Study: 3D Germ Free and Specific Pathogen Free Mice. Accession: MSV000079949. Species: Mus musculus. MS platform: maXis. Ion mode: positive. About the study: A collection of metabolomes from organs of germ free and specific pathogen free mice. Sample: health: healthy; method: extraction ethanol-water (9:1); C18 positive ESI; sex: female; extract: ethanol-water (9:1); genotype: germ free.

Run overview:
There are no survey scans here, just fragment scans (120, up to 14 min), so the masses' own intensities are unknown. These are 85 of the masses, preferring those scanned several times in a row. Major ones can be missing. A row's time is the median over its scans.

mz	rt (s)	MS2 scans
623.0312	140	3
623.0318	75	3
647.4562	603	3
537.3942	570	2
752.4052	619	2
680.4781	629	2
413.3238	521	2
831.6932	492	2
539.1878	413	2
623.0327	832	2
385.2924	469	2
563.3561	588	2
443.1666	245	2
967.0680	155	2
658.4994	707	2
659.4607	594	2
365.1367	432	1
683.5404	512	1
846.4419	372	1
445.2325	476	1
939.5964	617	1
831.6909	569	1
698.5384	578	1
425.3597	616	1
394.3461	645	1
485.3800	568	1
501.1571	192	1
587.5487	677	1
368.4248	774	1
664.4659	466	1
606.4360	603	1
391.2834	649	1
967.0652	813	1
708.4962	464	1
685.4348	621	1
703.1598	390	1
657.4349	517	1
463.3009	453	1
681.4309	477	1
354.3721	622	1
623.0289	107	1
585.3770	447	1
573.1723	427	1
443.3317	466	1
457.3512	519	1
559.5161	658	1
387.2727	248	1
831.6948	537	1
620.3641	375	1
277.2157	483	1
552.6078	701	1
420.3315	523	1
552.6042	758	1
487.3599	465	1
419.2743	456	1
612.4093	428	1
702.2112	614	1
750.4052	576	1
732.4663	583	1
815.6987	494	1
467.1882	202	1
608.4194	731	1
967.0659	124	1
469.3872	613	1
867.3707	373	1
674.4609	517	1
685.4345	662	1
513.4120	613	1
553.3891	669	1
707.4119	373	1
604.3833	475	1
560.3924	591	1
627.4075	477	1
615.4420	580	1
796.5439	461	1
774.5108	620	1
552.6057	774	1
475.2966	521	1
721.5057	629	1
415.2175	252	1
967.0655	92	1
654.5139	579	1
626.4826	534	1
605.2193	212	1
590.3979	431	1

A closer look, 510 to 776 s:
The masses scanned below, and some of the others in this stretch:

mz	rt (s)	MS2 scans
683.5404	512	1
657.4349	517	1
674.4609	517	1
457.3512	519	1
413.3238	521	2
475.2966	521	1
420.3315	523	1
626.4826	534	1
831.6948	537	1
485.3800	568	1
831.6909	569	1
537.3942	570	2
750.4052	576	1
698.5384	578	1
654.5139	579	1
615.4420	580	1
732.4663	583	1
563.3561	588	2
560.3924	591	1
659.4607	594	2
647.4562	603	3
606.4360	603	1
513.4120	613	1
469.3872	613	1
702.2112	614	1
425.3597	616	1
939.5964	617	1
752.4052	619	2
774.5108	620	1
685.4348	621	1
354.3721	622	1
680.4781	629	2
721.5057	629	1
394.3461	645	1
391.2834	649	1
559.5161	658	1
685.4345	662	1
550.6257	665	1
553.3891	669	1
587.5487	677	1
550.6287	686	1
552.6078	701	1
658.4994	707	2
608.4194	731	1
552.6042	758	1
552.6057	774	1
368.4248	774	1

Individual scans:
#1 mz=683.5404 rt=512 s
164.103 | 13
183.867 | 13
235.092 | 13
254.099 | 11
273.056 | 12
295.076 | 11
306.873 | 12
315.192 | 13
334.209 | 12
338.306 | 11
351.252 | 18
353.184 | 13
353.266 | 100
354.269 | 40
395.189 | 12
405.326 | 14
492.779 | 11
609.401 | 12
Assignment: Tentative composition C38H76NaO8+. This scan alone may not settle the call. Much of the strong signal is not assigned to this ion.

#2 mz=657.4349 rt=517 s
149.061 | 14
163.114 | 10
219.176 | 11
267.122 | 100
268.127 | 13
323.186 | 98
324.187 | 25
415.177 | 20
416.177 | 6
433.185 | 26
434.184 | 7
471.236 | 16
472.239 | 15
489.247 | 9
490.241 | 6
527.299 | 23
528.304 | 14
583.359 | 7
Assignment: Tentatively CC(C)(C)c1cc(CCC(=O)OCC(CO)(CO)COC(=O)CCc2cc(C(C)(C)C)c(O)c(C(C)(C)C)c2)cc(C(C)(C)C)c1O (C39H60O8, [M+H]+). (p = 0.62). Likely class: Benzene and substituted derivatives.
Peak formulas, by exact mass: 219.176 C15H23O+; 267.122 C14H19O5+; 323.186 C18H27O5+; 415.177 C23H27O7+; 433.185 C23H29O8+; 471.236 C27H35O7+; 489.247 C27H37O8+; 527.299 C31H43O7+; 583.359 C35H51O7+ (loss of C4H10O)
Ranked candidates for C39H60O8 [M+H]+: CC(C)(C)c1cc(CCC(=O)OCC(CO)(CO)COC(=O)CCc2cc(C(C)(C)C)c(O)c(C(C)(C)C)c2)cc(C(C)(C)C)c1O (0.62); CC(C)(C)c1cc(CCC(=O)OCC(C)(COC(=O)CCc2cc(C(C)(C)C)c(O)c(C(C)(C)C)c2)C(O)O)cc(C(C)(C)C)c1O (0.07); other (0.31)

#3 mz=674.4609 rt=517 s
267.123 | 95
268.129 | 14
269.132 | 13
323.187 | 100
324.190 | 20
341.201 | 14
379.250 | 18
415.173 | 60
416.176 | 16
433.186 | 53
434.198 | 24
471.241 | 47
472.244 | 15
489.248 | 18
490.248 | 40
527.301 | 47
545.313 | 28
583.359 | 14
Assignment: Comes out with scan 2, and the two masses fit one molecule, C39H60O8, as [M+H]+ there and [M+NH4]+ here. So this ion is probably C39H64NO8+.

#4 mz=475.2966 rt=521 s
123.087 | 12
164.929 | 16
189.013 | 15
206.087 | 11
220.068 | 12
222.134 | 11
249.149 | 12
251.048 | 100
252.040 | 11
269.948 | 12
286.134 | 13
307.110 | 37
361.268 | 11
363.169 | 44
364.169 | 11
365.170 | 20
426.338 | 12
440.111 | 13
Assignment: C28H44O4P+; most likely C28H43O4P as [M+H]+. No structure assigned.

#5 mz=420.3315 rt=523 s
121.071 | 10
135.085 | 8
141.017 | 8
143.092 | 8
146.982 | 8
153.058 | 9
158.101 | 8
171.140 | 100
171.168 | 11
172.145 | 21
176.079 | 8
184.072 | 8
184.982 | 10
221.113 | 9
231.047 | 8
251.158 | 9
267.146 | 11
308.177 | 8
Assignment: Low-mass fragments fit 143.092 C5H11N4O+.

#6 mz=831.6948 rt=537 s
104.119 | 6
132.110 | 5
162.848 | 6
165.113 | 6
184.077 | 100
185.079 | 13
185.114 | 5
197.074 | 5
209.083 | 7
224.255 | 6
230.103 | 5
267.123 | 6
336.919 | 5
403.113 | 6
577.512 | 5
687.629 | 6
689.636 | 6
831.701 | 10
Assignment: Probably SM 42:1;O3, C47H95N2O7P, as [M+H]+. (p = 0.75).
Peak formulas, by exact mass: 165.113 C7H17O4+; 184.077 C12H10NO+; 831.701 C47H96N2O7P+ precursor

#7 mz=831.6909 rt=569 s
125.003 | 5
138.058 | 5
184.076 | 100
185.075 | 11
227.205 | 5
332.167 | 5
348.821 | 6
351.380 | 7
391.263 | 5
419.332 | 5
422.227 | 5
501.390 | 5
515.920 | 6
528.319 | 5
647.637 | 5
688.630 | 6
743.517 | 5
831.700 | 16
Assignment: Tentative composition C47H96N2O7P+. This scan alone may not settle the call. (p = 0.58).
Peak formulas, by exact mass: 184.076 C12H10NO+; 391.263 C27H35O2+; 419.332 C30H43O+; 831.700 C47H96N2O7P+ precursor

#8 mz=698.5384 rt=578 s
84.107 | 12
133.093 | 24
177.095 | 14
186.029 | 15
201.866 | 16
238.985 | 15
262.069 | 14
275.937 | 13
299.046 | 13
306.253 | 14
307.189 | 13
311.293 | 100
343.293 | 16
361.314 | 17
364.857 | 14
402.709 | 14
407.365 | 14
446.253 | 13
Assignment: Tentative composition C36H76NO11+. This scan alone may not settle the call.

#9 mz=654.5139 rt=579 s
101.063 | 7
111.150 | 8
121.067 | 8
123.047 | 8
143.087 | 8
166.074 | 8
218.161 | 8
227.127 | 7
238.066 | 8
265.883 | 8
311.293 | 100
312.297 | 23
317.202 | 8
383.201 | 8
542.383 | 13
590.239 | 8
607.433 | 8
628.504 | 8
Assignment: C34H72NO10+; most likely C34H68O10 as [M+NH4]+. No structure assigned. (p = 0.75).
Peak formulas, by exact mass: 227.127 C12H19O4+; 311.293 C20H39O2+
Ranked candidates for C34H68O10 [M+NH4]+: CCCCCCCCCCCCCCCCCC(=O)OCCOCCOCCOCCOCCOCCOCCOCCO (0.38); CC(C)CCCCCCCCCCCCCCC(=O)OCCOCCOCCOCCOCCOCCOCCOCCO (0.03); other (0.59)

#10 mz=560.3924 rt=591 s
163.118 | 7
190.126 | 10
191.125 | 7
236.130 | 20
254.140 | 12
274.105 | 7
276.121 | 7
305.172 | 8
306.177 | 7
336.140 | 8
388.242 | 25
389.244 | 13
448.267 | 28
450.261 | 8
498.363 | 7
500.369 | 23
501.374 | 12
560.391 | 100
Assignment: Tentative composition C31H55NNaO6+. This scan alone may not settle the call.

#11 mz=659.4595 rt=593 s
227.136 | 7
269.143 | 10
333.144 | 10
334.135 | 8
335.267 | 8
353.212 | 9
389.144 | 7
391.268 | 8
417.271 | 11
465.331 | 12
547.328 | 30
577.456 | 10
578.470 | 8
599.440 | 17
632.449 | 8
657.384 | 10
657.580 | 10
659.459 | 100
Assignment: Tentative composition C36H64N2NaO7+. The call may need more than this one scan. (p = 0.50).
Peak formulas, by exact mass: 227.136 C9H20N2NaO3+; 269.143 C17H19NO2+•; 353.212 C23H29O3+; 391.268 C20H39O7+; 417.271 C22H38N2NaO4+; 599.440 C34H60N2NaO5+ (loss of C2H4O2); 632.449 C35H63NNaO7+ (loss of HCN); 659.459 C36H64N2NaO7+ precursor

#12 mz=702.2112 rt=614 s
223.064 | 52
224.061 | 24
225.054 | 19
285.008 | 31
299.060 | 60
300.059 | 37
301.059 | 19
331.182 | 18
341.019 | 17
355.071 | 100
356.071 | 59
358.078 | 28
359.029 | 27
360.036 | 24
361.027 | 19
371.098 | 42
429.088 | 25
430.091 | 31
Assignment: Likely siloxane background ion. This scan alone may not settle the call. (p = 0.93)

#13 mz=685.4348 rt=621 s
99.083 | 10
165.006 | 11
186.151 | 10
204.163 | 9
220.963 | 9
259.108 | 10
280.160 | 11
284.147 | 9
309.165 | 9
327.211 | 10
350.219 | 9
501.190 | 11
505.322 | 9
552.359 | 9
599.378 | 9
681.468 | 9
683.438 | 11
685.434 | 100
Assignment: Tentative composition C42H63NaO4P+. Another ion of the same compound would help confirm this.

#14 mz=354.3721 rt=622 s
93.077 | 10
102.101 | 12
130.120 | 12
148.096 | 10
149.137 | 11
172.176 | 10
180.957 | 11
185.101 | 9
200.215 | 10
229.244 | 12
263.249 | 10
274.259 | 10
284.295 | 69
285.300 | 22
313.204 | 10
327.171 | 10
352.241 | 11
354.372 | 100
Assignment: Tentative composition C23H48NO+.

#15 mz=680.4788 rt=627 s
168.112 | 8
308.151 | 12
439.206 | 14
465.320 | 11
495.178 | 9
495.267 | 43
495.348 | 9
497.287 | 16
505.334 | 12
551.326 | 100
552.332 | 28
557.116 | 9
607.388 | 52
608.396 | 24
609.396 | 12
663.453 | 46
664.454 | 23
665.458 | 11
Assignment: Likely Tris(2,4-di-tert-butylphenyl)phosphate, CC(C)(C)c1ccc(OP(=O)(Oc2ccc(C(C)(C)C)cc2C(C)(C)C)Oc2ccc(C(C)(C)C)cc2C(C)(C)C)c(C(C)(C)C)c1 (C42H63O4P, [M+NH4]+). (p = 0.77). Likely class: Organic phosphoric acids and derivatives.
Peak formulas, by exact mass: 439.206 C26H32O4P+; 495.267 C30H40O4P+; 551.326 C34H48O4P+; 607.388 C38H56O4P+ (loss of C4H11N); 608.396 C38H57O4P+•; 609.396 C37H56NO4P+•; 663.453 C42H64O4P+ (loss of NH3)
Ranked candidates for C42H63O4P [M+NH4]+: Tris(2,4-di-tert-butylphenyl)phosphate, CC(C)(C)c1ccc(OP(=O)(Oc2ccc(C(C)(C)C)cc2C(C)(C)C)Oc2ccc(C(C)(C)C)cc2C(C)(C)C)c(C(C)(C)C)c1 (0.77); other (0.23)

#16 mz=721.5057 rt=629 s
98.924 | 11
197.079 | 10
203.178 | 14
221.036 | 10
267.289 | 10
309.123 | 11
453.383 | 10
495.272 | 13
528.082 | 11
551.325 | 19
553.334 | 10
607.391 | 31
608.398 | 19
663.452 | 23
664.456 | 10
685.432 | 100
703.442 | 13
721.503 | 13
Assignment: Tentative composition C44H70N2O4P+. Another ion of the same compound would help confirm this.

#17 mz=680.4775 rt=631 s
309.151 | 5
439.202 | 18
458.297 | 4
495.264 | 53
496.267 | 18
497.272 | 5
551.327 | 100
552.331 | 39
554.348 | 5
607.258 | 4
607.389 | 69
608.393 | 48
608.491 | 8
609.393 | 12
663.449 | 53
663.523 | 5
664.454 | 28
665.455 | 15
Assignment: Likely Tris(2,4-di-tert-butylphenyl)phosphate, CC(C)(C)c1ccc(OP(=O)(Oc2ccc(C(C)(C)C)cc2C(C)(C)C)Oc2ccc(C(C)(C)C)cc2C(C)(C)C)c(C(C)(C)C)c1 (C42H63O4P, [M+NH4]+). (p = 0.73). Likely class: Organic phosphoric acids and derivatives.
Peak formulas, by exact mass: 439.202 C26H32O4P+; 495.264 C30H40O4P+; 551.327 C34H48O4P+; 607.389 C38H56O4P+ (loss of C4H11N); 665.455 C41H64NO4P+•
Ranked candidates for C42H63O4P [M+NH4]+: Tris(2,4-di-tert-butylphenyl)phosphate, CC(C)(C)c1ccc(OP(=O)(Oc2ccc(C(C)(C)C)cc2C(C)(C)C)Oc2ccc(C(C)(C)C)cc2C(C)(C)C)c(C(C)(C)C)c1 (0.73); other (0.27)

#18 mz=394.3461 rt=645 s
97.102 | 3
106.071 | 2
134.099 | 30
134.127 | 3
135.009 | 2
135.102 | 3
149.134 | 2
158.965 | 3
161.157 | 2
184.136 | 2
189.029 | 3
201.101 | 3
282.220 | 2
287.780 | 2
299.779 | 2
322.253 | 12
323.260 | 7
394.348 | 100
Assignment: C28H44N+; most likely C28H43N as [M+H]+. No structure assigned.

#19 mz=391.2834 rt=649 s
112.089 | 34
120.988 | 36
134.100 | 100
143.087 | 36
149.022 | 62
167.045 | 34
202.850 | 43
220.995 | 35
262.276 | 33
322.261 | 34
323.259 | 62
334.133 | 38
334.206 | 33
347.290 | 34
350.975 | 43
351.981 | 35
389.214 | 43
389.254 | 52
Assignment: Unknown.

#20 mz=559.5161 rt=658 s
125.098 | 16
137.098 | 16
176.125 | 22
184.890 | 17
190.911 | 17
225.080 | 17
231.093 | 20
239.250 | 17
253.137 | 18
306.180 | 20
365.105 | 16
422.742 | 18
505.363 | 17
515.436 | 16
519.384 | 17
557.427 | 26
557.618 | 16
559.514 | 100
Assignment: Tentative composition C34H68N2NaO2+. Another ion of the same compound would help confirm this. Much of the strong signal is not assigned to this ion.

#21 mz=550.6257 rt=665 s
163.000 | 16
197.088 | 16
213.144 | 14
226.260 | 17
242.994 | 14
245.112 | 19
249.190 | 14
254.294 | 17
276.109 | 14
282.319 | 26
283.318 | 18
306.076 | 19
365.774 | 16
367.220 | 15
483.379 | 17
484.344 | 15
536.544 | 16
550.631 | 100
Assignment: Tentative composition C38H80N+. This scan alone may not settle the call. Much of the strong signal is not assigned to this ion.

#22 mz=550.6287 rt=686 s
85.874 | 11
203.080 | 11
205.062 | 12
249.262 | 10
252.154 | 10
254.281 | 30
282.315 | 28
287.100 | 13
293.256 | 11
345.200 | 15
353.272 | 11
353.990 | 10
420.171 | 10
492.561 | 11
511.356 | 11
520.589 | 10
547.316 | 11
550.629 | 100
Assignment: Tentative composition C38H80N+. Much of the strong signal is not assigned to this ion.

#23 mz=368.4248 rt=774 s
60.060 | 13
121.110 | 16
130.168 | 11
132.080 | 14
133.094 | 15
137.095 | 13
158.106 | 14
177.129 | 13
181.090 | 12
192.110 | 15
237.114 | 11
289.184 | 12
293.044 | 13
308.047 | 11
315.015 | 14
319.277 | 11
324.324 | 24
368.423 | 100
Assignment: Tentative composition C25H54N+. Much of the strong signal is not assigned to this ion.

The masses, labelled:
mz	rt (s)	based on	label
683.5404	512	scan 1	tentatively C38H76NaO8+ (the spectrum may be mixed)
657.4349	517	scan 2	tentatively CC(C)(C)c1cc(CCC(=O)OCC(CO)(CO)COC(=O)CCc2cc(C(C)(C)C)c(O)c(C(C)(C)C)c2)cc(C(C)(C)C)c1O, C39H60O8 [M+H]+, usually a lab contaminant
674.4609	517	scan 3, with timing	probably [M+NH4]+ of the molecule that gives 657.4349 (C39H60O8), usually a lab contaminant
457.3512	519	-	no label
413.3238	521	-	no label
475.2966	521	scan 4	probably C28H43O4P [M+H]+
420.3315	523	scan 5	no label
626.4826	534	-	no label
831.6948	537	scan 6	likely SM 42:1;O3, C47H95N2O7P [M+H]+
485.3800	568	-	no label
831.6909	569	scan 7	tentatively C47H96N2O7P+
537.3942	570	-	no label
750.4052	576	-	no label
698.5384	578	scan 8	tentatively C36H76NO11+
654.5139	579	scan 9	probably C34H68O10 [M+NH4]+
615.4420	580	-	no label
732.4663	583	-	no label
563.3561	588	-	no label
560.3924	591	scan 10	tentatively C31H55NNaO6+
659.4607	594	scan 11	tentatively C36H64N2NaO7+
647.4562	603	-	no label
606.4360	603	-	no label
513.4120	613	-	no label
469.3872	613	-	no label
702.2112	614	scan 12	probably a siloxane background ion
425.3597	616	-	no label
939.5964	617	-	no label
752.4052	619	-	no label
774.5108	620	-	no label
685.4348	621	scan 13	tentatively C42H63NaO4P+
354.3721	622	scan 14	tentatively C23H48NO+
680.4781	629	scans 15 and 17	likely Tris(2,4-di-tert-butylphenyl)phosphate, C42H63O4P [M+NH4]+, usually a lab contaminant
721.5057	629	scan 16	tentatively C44H70N2O4P+
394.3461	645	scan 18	probably C28H43N [M+H]+
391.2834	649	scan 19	no label
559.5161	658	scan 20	tentatively C34H68N2NaO2+ (the spectrum may be mixed)
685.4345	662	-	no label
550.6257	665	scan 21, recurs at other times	tentatively C38H80N+ (the spectrum may be mixed) (perhaps background, or a peak's tail)
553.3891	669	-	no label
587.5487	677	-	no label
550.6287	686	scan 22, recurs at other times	tentatively C38H80N+ (the spectrum may be mixed) (perhaps background, or a peak's tail)
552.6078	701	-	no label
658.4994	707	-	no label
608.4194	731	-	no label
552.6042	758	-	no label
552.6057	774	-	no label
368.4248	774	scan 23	tentatively C25H54N+ (the spectrum may be mixed)

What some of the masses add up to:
- At 517 s, 2 masses probably come from one molecule, tentatively CC(C)(C)c1cc(CCC(=O)OCC(CO)(CO)COC(=O)CCc2cc(C(C)(C)C)c(O)c(C(C)(C)C)c2)cc(C(C)(C)C)c1O (C39H60O8), usually a lab contaminant: 657.4349 [M+H]+ and 674.4609 [M+NH4]+.